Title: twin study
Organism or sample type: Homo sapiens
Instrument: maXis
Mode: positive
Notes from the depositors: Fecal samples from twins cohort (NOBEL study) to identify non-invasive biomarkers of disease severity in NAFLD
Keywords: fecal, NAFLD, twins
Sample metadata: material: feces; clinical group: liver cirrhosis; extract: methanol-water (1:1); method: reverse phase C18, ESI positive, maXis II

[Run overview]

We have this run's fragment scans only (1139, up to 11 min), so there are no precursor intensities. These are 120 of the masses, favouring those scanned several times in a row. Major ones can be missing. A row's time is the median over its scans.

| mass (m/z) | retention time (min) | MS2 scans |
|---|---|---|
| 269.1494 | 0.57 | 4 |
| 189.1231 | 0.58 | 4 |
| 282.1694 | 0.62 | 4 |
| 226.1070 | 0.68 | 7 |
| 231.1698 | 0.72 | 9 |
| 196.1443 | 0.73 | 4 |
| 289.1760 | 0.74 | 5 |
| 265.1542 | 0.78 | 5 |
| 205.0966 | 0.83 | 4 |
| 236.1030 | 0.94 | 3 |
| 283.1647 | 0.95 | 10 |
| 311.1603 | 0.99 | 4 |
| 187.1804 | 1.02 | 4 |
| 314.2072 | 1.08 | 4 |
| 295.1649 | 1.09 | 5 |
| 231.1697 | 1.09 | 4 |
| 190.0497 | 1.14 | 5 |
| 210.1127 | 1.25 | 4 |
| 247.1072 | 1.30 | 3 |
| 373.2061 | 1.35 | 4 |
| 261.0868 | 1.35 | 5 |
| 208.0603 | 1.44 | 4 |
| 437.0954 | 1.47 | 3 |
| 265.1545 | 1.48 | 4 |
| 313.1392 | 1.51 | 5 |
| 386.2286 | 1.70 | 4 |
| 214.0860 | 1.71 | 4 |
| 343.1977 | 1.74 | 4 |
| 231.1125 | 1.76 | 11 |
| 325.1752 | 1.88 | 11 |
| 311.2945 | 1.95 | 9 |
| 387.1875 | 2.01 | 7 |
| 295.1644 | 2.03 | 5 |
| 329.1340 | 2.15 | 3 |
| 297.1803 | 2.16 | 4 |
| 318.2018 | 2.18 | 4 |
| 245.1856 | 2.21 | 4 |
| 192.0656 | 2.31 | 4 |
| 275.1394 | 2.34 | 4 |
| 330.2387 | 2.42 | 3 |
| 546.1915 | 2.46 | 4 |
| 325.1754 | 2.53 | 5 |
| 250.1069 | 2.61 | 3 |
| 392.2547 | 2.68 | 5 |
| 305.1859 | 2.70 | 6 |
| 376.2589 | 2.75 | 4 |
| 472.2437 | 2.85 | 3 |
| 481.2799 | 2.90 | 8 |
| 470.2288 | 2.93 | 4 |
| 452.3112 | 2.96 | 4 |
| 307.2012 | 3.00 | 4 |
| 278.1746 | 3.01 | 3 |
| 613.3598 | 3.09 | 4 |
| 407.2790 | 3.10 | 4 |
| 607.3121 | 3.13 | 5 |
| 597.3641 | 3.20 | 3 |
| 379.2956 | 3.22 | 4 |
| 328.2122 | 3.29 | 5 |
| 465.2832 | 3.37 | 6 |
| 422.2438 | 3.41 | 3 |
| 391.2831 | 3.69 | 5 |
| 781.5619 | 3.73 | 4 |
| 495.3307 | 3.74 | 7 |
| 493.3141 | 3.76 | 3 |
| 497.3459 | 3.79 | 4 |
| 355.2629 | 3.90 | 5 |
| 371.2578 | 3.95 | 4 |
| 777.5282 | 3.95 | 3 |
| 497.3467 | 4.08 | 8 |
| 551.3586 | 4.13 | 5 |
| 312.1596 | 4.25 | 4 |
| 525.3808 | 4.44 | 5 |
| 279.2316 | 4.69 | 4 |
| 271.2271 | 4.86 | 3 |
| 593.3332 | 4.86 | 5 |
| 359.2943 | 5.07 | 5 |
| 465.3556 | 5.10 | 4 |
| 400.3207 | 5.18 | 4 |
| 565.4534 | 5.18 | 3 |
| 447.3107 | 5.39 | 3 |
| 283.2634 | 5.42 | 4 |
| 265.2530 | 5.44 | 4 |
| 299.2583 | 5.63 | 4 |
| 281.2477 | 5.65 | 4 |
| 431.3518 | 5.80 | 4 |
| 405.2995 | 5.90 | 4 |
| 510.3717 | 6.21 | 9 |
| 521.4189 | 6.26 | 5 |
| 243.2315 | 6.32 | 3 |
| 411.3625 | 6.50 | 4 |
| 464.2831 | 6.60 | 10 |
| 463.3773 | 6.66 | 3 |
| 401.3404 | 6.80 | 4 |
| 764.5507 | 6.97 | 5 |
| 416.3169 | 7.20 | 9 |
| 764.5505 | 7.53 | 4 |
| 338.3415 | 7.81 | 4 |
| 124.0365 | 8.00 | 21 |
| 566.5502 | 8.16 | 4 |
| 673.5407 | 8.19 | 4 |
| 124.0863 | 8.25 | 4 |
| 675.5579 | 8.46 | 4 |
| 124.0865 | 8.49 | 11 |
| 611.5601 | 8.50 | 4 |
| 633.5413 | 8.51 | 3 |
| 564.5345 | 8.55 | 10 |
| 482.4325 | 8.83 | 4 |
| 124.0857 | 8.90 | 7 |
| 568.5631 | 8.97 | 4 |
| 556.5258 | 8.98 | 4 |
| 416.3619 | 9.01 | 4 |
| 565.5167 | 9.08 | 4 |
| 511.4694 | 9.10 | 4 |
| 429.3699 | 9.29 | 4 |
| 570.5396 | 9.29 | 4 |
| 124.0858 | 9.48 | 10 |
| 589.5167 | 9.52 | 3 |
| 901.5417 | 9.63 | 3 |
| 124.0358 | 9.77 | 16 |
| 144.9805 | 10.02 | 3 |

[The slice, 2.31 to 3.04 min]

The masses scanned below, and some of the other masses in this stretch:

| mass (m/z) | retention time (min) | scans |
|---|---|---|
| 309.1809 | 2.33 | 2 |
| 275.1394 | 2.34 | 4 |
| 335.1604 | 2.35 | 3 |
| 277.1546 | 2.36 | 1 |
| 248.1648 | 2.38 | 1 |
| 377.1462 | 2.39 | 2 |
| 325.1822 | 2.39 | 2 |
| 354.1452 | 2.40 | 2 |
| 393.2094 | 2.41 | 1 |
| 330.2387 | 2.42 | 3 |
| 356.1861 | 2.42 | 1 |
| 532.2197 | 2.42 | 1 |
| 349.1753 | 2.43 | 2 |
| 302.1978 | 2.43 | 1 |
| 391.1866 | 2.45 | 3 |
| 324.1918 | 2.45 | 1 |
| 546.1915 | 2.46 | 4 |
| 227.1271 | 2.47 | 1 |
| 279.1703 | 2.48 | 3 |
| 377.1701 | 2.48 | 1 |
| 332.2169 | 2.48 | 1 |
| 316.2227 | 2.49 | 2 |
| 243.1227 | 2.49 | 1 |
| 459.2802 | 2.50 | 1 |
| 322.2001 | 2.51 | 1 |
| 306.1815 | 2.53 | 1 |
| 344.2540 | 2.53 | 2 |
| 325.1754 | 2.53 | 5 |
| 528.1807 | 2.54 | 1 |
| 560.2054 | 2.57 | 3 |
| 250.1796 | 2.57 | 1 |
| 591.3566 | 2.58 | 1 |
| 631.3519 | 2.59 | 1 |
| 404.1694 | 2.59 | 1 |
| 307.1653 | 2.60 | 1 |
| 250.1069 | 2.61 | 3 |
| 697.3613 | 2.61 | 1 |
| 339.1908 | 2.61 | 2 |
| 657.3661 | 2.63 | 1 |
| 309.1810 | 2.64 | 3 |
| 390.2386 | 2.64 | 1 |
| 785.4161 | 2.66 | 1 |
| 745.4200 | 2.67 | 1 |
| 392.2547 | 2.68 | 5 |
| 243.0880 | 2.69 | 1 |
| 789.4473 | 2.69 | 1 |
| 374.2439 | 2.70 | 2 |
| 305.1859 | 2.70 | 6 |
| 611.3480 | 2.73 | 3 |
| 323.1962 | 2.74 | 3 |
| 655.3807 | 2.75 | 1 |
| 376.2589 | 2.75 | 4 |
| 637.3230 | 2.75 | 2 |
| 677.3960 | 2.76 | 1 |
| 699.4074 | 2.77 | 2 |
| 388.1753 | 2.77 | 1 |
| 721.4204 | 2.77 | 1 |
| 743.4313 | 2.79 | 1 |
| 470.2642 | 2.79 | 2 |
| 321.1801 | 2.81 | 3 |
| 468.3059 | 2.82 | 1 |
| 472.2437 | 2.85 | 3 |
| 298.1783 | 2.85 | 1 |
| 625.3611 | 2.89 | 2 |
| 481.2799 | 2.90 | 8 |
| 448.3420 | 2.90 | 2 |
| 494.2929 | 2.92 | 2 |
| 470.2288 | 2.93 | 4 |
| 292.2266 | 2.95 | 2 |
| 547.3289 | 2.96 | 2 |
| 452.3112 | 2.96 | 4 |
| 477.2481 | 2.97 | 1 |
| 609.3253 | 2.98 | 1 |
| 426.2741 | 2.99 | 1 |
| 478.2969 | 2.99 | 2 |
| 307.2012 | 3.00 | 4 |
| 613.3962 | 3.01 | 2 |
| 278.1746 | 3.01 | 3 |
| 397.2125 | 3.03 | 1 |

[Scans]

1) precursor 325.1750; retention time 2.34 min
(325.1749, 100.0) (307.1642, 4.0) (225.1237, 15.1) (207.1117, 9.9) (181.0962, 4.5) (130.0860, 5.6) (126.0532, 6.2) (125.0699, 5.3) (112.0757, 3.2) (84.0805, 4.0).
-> Tentative composition C16H25N2O5+. This scan alone may not settle the call. (p = 0.89).
Assigned peaks:
  84.0805 C5H10N+
  112.0757 C6H10NO+
  125.0699 C6H9N2O+
  130.0860 C6H12NO2+
  181.0962 C9H13N2O2+
  207.1117 C11H15N2O2+
  225.1237 C11H17N2O3+
  307.1642 C16H23N2O4+ (loss of H2O)
  325.1749 C16H25N2O5+ (precursor)

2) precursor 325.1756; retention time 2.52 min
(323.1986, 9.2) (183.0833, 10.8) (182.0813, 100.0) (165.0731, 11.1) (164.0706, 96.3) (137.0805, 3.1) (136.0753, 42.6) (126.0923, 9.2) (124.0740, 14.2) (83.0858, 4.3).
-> Ion C16H25N2O5+, likely [M+H]+ of C16H24N2O5; structure open. This scan alone may not settle the call. (p = 0.73).
Assigned peaks:
  83.0858 C6H11+
  136.0753 C8H10NO+
  164.0706 C9H10NO2+
  182.0813 C9H12NO3+

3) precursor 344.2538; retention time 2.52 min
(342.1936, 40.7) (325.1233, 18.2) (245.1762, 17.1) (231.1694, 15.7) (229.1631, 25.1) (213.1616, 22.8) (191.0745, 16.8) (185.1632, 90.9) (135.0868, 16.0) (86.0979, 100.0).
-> Tentative composition C17H34N3O4+. This scan alone may not settle the call.

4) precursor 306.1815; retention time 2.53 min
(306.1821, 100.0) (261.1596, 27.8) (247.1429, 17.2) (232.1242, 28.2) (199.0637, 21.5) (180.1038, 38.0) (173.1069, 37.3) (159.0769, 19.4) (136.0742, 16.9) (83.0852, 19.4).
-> Tentative composition C16H24N3O3+. This scan alone may not settle the call.

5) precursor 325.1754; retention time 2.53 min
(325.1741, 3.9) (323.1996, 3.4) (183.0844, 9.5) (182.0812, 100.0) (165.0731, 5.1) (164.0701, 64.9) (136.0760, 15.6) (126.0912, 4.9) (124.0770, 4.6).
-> Ion C16H25N2O5+, likely [M+H]+ of C16H24N2O5; structure open. This scan alone may not settle the call. (p = 0.73).
Assigned peaks:
  126.0912 C7H12NO+
  136.0760 C8H10NO+
  164.0701 C9H10NO2+
  182.0812 C9H12NO3+
  325.1741 C16H25N2O5+ (precursor)

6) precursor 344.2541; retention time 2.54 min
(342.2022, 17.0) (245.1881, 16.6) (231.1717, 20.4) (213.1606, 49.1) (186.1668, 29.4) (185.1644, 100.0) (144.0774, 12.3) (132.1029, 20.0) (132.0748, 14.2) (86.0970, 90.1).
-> Tentative composition C17H34N3O4+. This scan alone may not settle the call. (p = 0.88).
Assigned peaks:
  86.0970 C5H12N+
  185.1644 C10H21N2O+
  231.1717 C14H21N3+•
  245.1881 C15H23N3+•
Ranked candidates for C17H33N3O4 [M+H]+:
  Val-Ile-Ile, CCC(C)C(NC(=O)C(NC(=O)C(N)C(C)C)C(C)CC)C(=O)O 0.06
  Leu-Val-Ile, CCC(C)C(NC(=O)C(NC(=O)C(N)CC(C)C)C(C)C)C(=O)O 0.06
  Ile-Val-Ile, CCC(C)C(N)C(=O)NC(C(=O)NC(C(=O)O)C(C)CC)C(C)C 0.04
  Val-Ile-Leu, CCC(C)C(NC(=O)C(N)C(C)C)C(=O)NC(CC(C)C)C(=O)O 0.04
  Ile-Val-Leu, CCC(C)C(N)C(=O)NC(C(=O)NC(CC(C)C)C(=O)O)C(C)C 0.03
  not listed 0.77

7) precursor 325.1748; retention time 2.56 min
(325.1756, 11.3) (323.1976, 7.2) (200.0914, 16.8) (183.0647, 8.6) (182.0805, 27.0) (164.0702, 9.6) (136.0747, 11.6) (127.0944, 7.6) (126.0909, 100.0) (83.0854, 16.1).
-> Tentative composition C16H25N2O5+. (p = 0.58).
Assigned peaks:
  83.0854 C6H11+
  126.0909 C7H12NO+
  136.0747 C8H10NO+
  164.0702 C9H10NO2+
  182.0805 C9H12NO3+
  183.0647 C9H11O4+
  200.0914 C9H14NO4+
  325.1756 C16H25N2O5+ (precursor)

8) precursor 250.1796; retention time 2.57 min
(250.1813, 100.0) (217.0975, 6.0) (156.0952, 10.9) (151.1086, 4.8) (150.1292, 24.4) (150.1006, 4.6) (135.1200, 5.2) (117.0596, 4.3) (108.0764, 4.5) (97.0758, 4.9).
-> Unknown.

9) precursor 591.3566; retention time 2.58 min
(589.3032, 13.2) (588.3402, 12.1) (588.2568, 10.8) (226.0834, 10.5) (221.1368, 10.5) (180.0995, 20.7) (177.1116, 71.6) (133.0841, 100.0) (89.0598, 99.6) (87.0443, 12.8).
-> Small ions: 89.0598 C4H9O2+, 87.0443 C4H7O2+.

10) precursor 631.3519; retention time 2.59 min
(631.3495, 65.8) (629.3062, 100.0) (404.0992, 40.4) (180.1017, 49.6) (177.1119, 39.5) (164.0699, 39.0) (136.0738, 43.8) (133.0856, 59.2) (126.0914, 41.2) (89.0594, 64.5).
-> Small ions: 133.0856 C6H13O3+, 126.0914 C7H12NO+, 89.0594 C4H9O2+.

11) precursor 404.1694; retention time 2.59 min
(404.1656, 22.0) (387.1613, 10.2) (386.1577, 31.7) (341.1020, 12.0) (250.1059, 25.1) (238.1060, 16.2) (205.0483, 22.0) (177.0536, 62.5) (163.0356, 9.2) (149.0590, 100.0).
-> The ion is C21H26NO7+. (p = 0.99).
Assigned peaks:
  149.0590 C9H9O2+
  177.0536 C10H9O3+
  205.0483 C11H9O4+
  238.1060 C12H16NO4+
  250.1059 C13H16NO4+
  341.1020 C19H17O6+
  386.1577 C21H24NO6+ (loss of H2O)
  404.1656 C21H26NO7+ (precursor)

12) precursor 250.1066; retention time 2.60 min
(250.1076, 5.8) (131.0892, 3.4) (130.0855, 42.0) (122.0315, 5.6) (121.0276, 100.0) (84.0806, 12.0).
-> The ion is C13H16NO4+. (p = 1.00).
Assigned peaks:
  84.0806 C5H10N+
  121.0276 C7H5O2+
  130.0855 C6H12NO2+
  250.1076 C13H16NO4+ (precursor)

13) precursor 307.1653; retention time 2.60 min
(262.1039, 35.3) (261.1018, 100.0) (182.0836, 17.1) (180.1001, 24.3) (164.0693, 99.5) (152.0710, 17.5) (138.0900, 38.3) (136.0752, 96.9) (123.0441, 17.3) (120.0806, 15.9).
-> Tentative composition C16H23N2O4+. This scan alone may not settle the call.

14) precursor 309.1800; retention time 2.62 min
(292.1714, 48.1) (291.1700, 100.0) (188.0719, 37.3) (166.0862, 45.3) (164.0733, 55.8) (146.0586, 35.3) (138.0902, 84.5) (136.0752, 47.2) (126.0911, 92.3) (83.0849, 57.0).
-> Ion C16H25N2O4+, likely [M+H]+ of C16H24N2O4; structure open. This scan alone may not settle the call. (p = 0.75).
Assigned peaks:
  83.0849 C6H11+
  126.0911 C7H12NO+
  136.0752 C8H10NO+
  138.0902 C8H12NO+
  166.0862 C9H12NO2+
  291.1700 C16H23N2O3+ (loss of H2O)

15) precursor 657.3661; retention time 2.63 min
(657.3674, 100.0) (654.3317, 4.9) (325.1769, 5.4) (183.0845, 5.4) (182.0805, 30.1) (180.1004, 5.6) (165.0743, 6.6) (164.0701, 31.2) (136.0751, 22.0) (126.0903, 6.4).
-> Tentative composition C28H58NaO15+. This ion alone may not settle the call.

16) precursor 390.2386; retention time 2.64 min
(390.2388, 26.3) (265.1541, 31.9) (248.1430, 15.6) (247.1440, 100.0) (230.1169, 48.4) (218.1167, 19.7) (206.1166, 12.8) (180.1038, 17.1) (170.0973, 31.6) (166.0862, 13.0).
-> Small ions: 166.0862 C9H12NO2+.

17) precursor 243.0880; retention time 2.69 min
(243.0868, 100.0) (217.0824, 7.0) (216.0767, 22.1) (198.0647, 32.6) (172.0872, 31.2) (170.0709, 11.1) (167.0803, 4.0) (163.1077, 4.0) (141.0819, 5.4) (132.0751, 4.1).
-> Tentative composition C12H11N4O2+.

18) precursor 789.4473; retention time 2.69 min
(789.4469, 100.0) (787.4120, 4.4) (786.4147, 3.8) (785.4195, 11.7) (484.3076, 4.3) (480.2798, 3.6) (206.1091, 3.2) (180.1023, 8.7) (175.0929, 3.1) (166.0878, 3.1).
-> Tentative composition C34H70NaO18+. This ion alone may not settle the call.

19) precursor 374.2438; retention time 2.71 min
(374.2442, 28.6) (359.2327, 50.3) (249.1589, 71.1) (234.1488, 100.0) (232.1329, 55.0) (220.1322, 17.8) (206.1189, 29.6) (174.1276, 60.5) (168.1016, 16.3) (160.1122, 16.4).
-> Tentative composition C21H32N3O3+. (p = 0.58).
Assigned peaks:
  160.1122 C11H14N+
  168.1016 C9H14NO2+
  174.1276 C12H16N+
  220.1322 C13H18NO2+
  232.1329 C14H18NO2+
  234.1488 C14H20NO2+
  249.1589 C14H21N2O2+
  374.2442 C21H32N3O3+ (precursor)

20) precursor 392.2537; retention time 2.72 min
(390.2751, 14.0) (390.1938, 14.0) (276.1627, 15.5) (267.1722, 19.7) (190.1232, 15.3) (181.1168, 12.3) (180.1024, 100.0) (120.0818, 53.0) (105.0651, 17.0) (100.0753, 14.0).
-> Small ions: 105.0651 C3H9N2O2+, 100.0753 C5H10NO+.

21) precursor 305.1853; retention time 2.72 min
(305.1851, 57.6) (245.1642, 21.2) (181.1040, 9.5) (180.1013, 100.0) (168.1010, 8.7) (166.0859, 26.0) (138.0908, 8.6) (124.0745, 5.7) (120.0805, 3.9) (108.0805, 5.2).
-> The ion is C17H25N2O3+. (p = 0.98).
Assigned peaks:
  108.0805 C7H10N+
  124.0745 C7H10NO+
  138.0908 C8H12NO+
  166.0859 C9H12NO2+
  168.1010 C9H14NO2+
  180.1013 C10H14NO2+
  245.1642 C15H21N2O+ (loss of C2H4O2)
  305.1851 C17H25N2O3+ (precursor)

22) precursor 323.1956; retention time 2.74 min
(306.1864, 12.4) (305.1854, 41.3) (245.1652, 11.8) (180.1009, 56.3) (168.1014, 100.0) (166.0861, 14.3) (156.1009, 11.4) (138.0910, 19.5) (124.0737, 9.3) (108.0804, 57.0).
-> Tentative composition C17H27N2O4+. (p = 0.64).
Assigned peaks:
  108.0804 C7H10N+
  138.0910 C8H12NO+
  156.1009 C8H14NO2+
  166.0861 C9H12NO2+
  168.1014 C9H14NO2+
  180.1009 C10H14NO2+
  245.1652 C15H21N2O+ (loss of C2H6O3)
  305.1854 C17H25N2O3+ (loss of H2O)

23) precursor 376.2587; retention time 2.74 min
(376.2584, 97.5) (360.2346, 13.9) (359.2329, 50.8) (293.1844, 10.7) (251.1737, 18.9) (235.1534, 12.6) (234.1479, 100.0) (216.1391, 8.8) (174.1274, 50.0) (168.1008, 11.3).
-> Ion C21H34N3O3+, likely [M+H]+ of C21H33N3O3; structure open. (p = 0.91).
Assigned peaks:
  168.1008 C9H14NO2+
  174.1274 C12H16N+
  234.1479 C14H20NO2+
  293.1844 C16H25N2O3+ (loss of C5H9N)
  359.2329 C21H31N2O3+ (loss of NH3)
  376.2584 C21H34N3O3+ (precursor)

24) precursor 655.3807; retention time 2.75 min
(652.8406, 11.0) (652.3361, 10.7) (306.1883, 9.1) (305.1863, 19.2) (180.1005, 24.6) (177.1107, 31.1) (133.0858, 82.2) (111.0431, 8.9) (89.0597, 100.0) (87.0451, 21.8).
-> Small ions: 133.0858 C6H13O3+, 89.0597 C4H9O2+.

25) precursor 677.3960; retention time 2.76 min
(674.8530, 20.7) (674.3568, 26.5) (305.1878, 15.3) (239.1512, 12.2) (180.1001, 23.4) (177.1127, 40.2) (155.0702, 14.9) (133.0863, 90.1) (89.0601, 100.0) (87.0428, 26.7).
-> Small ions: 155.0702 C8H11O3+, 89.0601 C4H9O2+.

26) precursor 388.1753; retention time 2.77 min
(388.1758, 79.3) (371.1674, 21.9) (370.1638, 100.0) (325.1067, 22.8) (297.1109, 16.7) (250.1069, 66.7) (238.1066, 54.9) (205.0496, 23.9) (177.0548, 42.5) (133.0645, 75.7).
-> Tentative composition C21H26NO6+. (p = 0.79).
Assigned peaks:
  133.0645 C9H9O+
  177.0548 C10H9O3+
  205.0496 C11H9O4+
  238.1066 C12H16NO4+
  250.1069 C13H16NO4+
  297.1109 C18H17O4+ (loss of C3H9NO2)
  325.1067 C19H17O5+
  370.1638 C21H24NO5+ (loss of H2O)
  388.1758 C21H26NO6+ (precursor)

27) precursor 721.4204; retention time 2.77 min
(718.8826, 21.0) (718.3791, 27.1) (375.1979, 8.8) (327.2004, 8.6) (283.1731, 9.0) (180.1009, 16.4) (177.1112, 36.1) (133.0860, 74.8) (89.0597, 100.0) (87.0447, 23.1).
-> Small ions: 133.0860 C6H13O3+, 89.0597 C4H9O2+.

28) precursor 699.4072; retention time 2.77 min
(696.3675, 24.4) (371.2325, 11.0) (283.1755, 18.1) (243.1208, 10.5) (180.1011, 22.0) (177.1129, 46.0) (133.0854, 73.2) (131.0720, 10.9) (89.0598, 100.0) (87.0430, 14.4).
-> Tentative composition C36H55N6O8+. This ion alone may not settle the call. (p = 0.70).
Assigned peaks:
  87.0430 C4H7O2+
  131.0720 C9H9N+•
  180.1011 C10H14NO2+
  243.1208 C10H17N3O4+•
  371.2325 C22H31N2O3+

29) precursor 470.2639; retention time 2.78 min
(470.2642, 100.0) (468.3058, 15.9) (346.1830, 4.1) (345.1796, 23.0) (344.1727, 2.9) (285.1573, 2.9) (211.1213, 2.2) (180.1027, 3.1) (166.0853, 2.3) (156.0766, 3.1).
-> Small ions: 156.0766 C6H10N3O2+.

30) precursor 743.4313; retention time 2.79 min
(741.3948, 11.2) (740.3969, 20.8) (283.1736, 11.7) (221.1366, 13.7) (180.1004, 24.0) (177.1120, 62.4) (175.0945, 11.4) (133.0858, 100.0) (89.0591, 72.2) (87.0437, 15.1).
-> Small ions: 133.0858 C6H13O3+, 89.0591 C4H9O2+, 87.0437 C4H7O2+.

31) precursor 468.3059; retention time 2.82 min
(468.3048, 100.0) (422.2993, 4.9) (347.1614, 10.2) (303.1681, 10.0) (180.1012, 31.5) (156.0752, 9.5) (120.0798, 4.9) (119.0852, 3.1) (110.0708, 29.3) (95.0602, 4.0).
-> Tentative composition C24H42N3O6+. (p = 0.77).
Assigned peaks:
  95.0602 C5H7N2+
  110.0708 C5H8N3+
  119.0852 C9H11+
  120.0798 C8H10N+
  180.1012 C10H14NO2+
  422.2993 C23H40N3O4+ (loss of CH2O2)
  468.3048 C24H42N3O6+ (precursor)

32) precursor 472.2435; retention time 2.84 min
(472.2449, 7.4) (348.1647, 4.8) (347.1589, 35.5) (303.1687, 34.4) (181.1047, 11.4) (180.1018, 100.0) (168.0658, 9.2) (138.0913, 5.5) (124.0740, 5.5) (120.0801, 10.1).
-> Small ions: 138.0913 C8H12NO+, 120.0801 C8H10N+.

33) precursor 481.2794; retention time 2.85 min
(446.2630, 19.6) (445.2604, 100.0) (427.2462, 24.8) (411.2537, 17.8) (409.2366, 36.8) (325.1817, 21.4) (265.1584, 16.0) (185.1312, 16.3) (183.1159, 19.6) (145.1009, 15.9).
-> Tentative composition C26H41O8+. This scan alone may not settle the call.

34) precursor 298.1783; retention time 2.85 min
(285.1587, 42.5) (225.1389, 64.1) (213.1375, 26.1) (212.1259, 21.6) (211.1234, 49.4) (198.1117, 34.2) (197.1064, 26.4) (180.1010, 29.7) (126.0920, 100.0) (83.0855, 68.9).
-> Tentative composition C19H24NO2+. This scan alone may not settle the call. Some main peaks are unassigned, so the spectrum may be mixed.

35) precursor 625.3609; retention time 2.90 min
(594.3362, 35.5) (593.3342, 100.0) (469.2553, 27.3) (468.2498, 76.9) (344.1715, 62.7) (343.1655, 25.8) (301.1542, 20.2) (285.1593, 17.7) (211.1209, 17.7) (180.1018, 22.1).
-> Ion C34H49N4O7+, likely [M+H]+ of C34H48N4O7; structure open. This scan alone may not settle the call. (p = 0.80).
Assigned peaks:
  180.1018 C10H14NO2+
  285.1593 C17H21N2O2+
  301.1542 C17H21N2O3+
  343.1655 C19H23N2O4+
  344.1715 C19H24N2O4+•
  593.3342 C33H45N4O6+ (loss of CH4O)

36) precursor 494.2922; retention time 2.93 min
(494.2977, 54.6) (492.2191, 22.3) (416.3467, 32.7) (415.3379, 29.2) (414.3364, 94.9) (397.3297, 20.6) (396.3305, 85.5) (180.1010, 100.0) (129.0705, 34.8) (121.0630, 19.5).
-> Losses from the precursor: SO3 to 414.3364.

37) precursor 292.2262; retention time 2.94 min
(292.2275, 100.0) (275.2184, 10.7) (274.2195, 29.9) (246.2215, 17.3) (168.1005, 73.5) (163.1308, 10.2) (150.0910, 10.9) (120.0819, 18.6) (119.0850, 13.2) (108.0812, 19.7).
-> Ion C18H30NO2+, likely [M+H]+ of C18H29NO2; structure open. (p = 0.90).
Assigned peaks:
  108.0812 C7H10N+
  119.0850 C9H11+
  150.0910 C9H12NO+
  168.1005 C9H14NO2+
  246.2215 C17H28N+ (loss of CH2O2)
  292.2275 C18H30NO2+ (precursor)
Ranked candidates for C18H29NO2 [M+H]+:
  penbutolol, CC(C)(C)NCC(O)COc1ccccc1C1CCCC1 0.26
  not listed 0.74

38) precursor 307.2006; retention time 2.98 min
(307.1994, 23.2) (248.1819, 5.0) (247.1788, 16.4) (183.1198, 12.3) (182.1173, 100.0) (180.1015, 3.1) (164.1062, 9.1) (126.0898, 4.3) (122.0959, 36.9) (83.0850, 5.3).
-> Tentative composition C17H27N2O3+. (p = 0.51).
Assigned peaks:
  83.0850 C6H11+
  122.0959 C8H12N+
  164.1062 C10H14NO+
  182.1173 C10H16NO2+
  247.1788 C15H23N2O+ (loss of C2H4O2)
  307.1994 C17H27N2O3+ (precursor)

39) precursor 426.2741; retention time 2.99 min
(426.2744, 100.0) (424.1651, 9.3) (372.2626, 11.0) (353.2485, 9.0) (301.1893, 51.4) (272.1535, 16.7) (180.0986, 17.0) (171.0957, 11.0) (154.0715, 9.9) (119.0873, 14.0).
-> Unknown.

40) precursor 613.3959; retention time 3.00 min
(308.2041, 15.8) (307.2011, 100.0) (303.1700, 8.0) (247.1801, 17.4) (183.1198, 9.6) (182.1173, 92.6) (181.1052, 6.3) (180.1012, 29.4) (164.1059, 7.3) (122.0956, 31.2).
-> The ion at 307.2011 would be the monomer if this is a proton-bound dimer. Small ions: 122.0956 C8H12N+.

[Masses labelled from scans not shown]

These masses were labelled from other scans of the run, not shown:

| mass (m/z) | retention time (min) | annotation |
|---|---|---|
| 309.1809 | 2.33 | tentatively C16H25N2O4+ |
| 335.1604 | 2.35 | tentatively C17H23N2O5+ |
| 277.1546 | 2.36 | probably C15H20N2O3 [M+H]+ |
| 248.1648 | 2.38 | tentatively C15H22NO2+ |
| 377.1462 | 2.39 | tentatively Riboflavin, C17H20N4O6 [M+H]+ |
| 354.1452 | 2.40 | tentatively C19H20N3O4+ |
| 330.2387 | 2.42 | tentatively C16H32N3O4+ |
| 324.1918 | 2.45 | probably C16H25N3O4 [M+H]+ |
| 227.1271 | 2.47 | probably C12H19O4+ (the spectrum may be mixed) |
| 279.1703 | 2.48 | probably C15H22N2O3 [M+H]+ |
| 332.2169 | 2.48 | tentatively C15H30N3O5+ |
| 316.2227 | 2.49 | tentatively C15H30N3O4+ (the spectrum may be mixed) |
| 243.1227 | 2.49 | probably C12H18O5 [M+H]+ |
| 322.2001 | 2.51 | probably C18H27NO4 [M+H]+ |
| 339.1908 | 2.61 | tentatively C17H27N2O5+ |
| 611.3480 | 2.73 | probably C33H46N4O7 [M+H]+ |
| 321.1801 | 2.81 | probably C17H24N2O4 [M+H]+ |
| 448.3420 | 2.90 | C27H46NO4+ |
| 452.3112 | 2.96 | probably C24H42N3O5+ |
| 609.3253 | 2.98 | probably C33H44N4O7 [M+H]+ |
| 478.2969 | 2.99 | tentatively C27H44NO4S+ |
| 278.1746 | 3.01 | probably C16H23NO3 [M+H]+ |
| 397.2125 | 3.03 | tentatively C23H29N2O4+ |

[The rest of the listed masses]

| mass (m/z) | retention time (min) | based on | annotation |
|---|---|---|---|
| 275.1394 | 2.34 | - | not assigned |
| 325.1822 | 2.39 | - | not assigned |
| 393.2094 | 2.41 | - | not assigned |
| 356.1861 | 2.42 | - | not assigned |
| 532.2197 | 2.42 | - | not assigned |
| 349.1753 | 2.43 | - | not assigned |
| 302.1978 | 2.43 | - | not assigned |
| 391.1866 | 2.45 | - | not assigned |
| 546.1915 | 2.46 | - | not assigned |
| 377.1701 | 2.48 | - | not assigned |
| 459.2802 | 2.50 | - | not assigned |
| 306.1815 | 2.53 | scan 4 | tentatively C16H24N3O3+ |
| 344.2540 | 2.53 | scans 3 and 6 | tentatively C17H34N3O4+ |
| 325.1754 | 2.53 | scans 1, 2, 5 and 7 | probably C16H24N2O5 [M+H]+ |
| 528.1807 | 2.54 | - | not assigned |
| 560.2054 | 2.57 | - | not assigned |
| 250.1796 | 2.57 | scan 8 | not assigned |
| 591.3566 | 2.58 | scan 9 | not assigned |
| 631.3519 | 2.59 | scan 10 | not assigned |
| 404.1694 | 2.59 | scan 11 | C21H26NO7+ |
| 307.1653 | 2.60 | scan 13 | tentatively C16H23N2O4+ |
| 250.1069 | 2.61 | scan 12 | C13H16NO4+ |
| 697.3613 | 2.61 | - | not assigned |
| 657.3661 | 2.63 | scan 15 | tentatively C28H58NaO15+ |
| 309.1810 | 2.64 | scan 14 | probably C16H24N2O4 [M+H]+ |
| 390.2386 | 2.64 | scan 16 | not assigned |
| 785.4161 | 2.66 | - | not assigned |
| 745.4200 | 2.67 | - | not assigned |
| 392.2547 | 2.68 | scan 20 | not assigned |
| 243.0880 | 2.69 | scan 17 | tentatively C12H11N4O2+ |
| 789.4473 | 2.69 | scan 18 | tentatively C34H70NaO18+ |
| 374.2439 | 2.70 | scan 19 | tentatively C21H32N3O3+ |
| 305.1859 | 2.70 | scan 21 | C17H25N2O3+ |
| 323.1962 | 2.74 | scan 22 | tentatively C17H27N2O4+ |
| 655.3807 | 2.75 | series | probably an ethoxylated polymer, one of a series with steps of C2H4O |
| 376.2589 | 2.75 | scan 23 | probably C21H33N3O3 [M+H]+ |
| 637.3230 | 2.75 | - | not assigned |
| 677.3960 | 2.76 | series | probably an ethoxylated polymer, one of a series with steps of C2H4O |
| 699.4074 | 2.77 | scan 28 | tentatively C36H55N6O8+ |
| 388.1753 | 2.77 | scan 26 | tentatively C21H26NO6+ |
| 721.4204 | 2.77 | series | probably an ethoxylated polymer, one of a series with steps of C2H4O |
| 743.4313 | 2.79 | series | probably an ethoxylated polymer, one of a series with steps of C2H4O |
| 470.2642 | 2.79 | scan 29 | not assigned |
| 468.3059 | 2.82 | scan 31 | tentatively C24H42N3O6+ |
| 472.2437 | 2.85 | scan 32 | not assigned |
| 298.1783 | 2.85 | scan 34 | tentatively C19H24NO2+ (the spectrum may be mixed) |
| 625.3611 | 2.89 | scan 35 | probably C34H48N4O7 [M+H]+ |
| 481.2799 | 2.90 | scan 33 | tentatively C26H41O8+ |
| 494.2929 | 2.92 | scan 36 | not assigned |
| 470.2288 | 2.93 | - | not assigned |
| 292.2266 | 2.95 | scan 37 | probably C18H29NO2 [M+H]+ |
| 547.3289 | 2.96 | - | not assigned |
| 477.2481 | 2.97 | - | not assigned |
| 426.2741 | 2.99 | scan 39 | not assigned |
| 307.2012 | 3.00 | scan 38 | tentatively C17H27N2O3+ |
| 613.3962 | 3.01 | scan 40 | not assigned |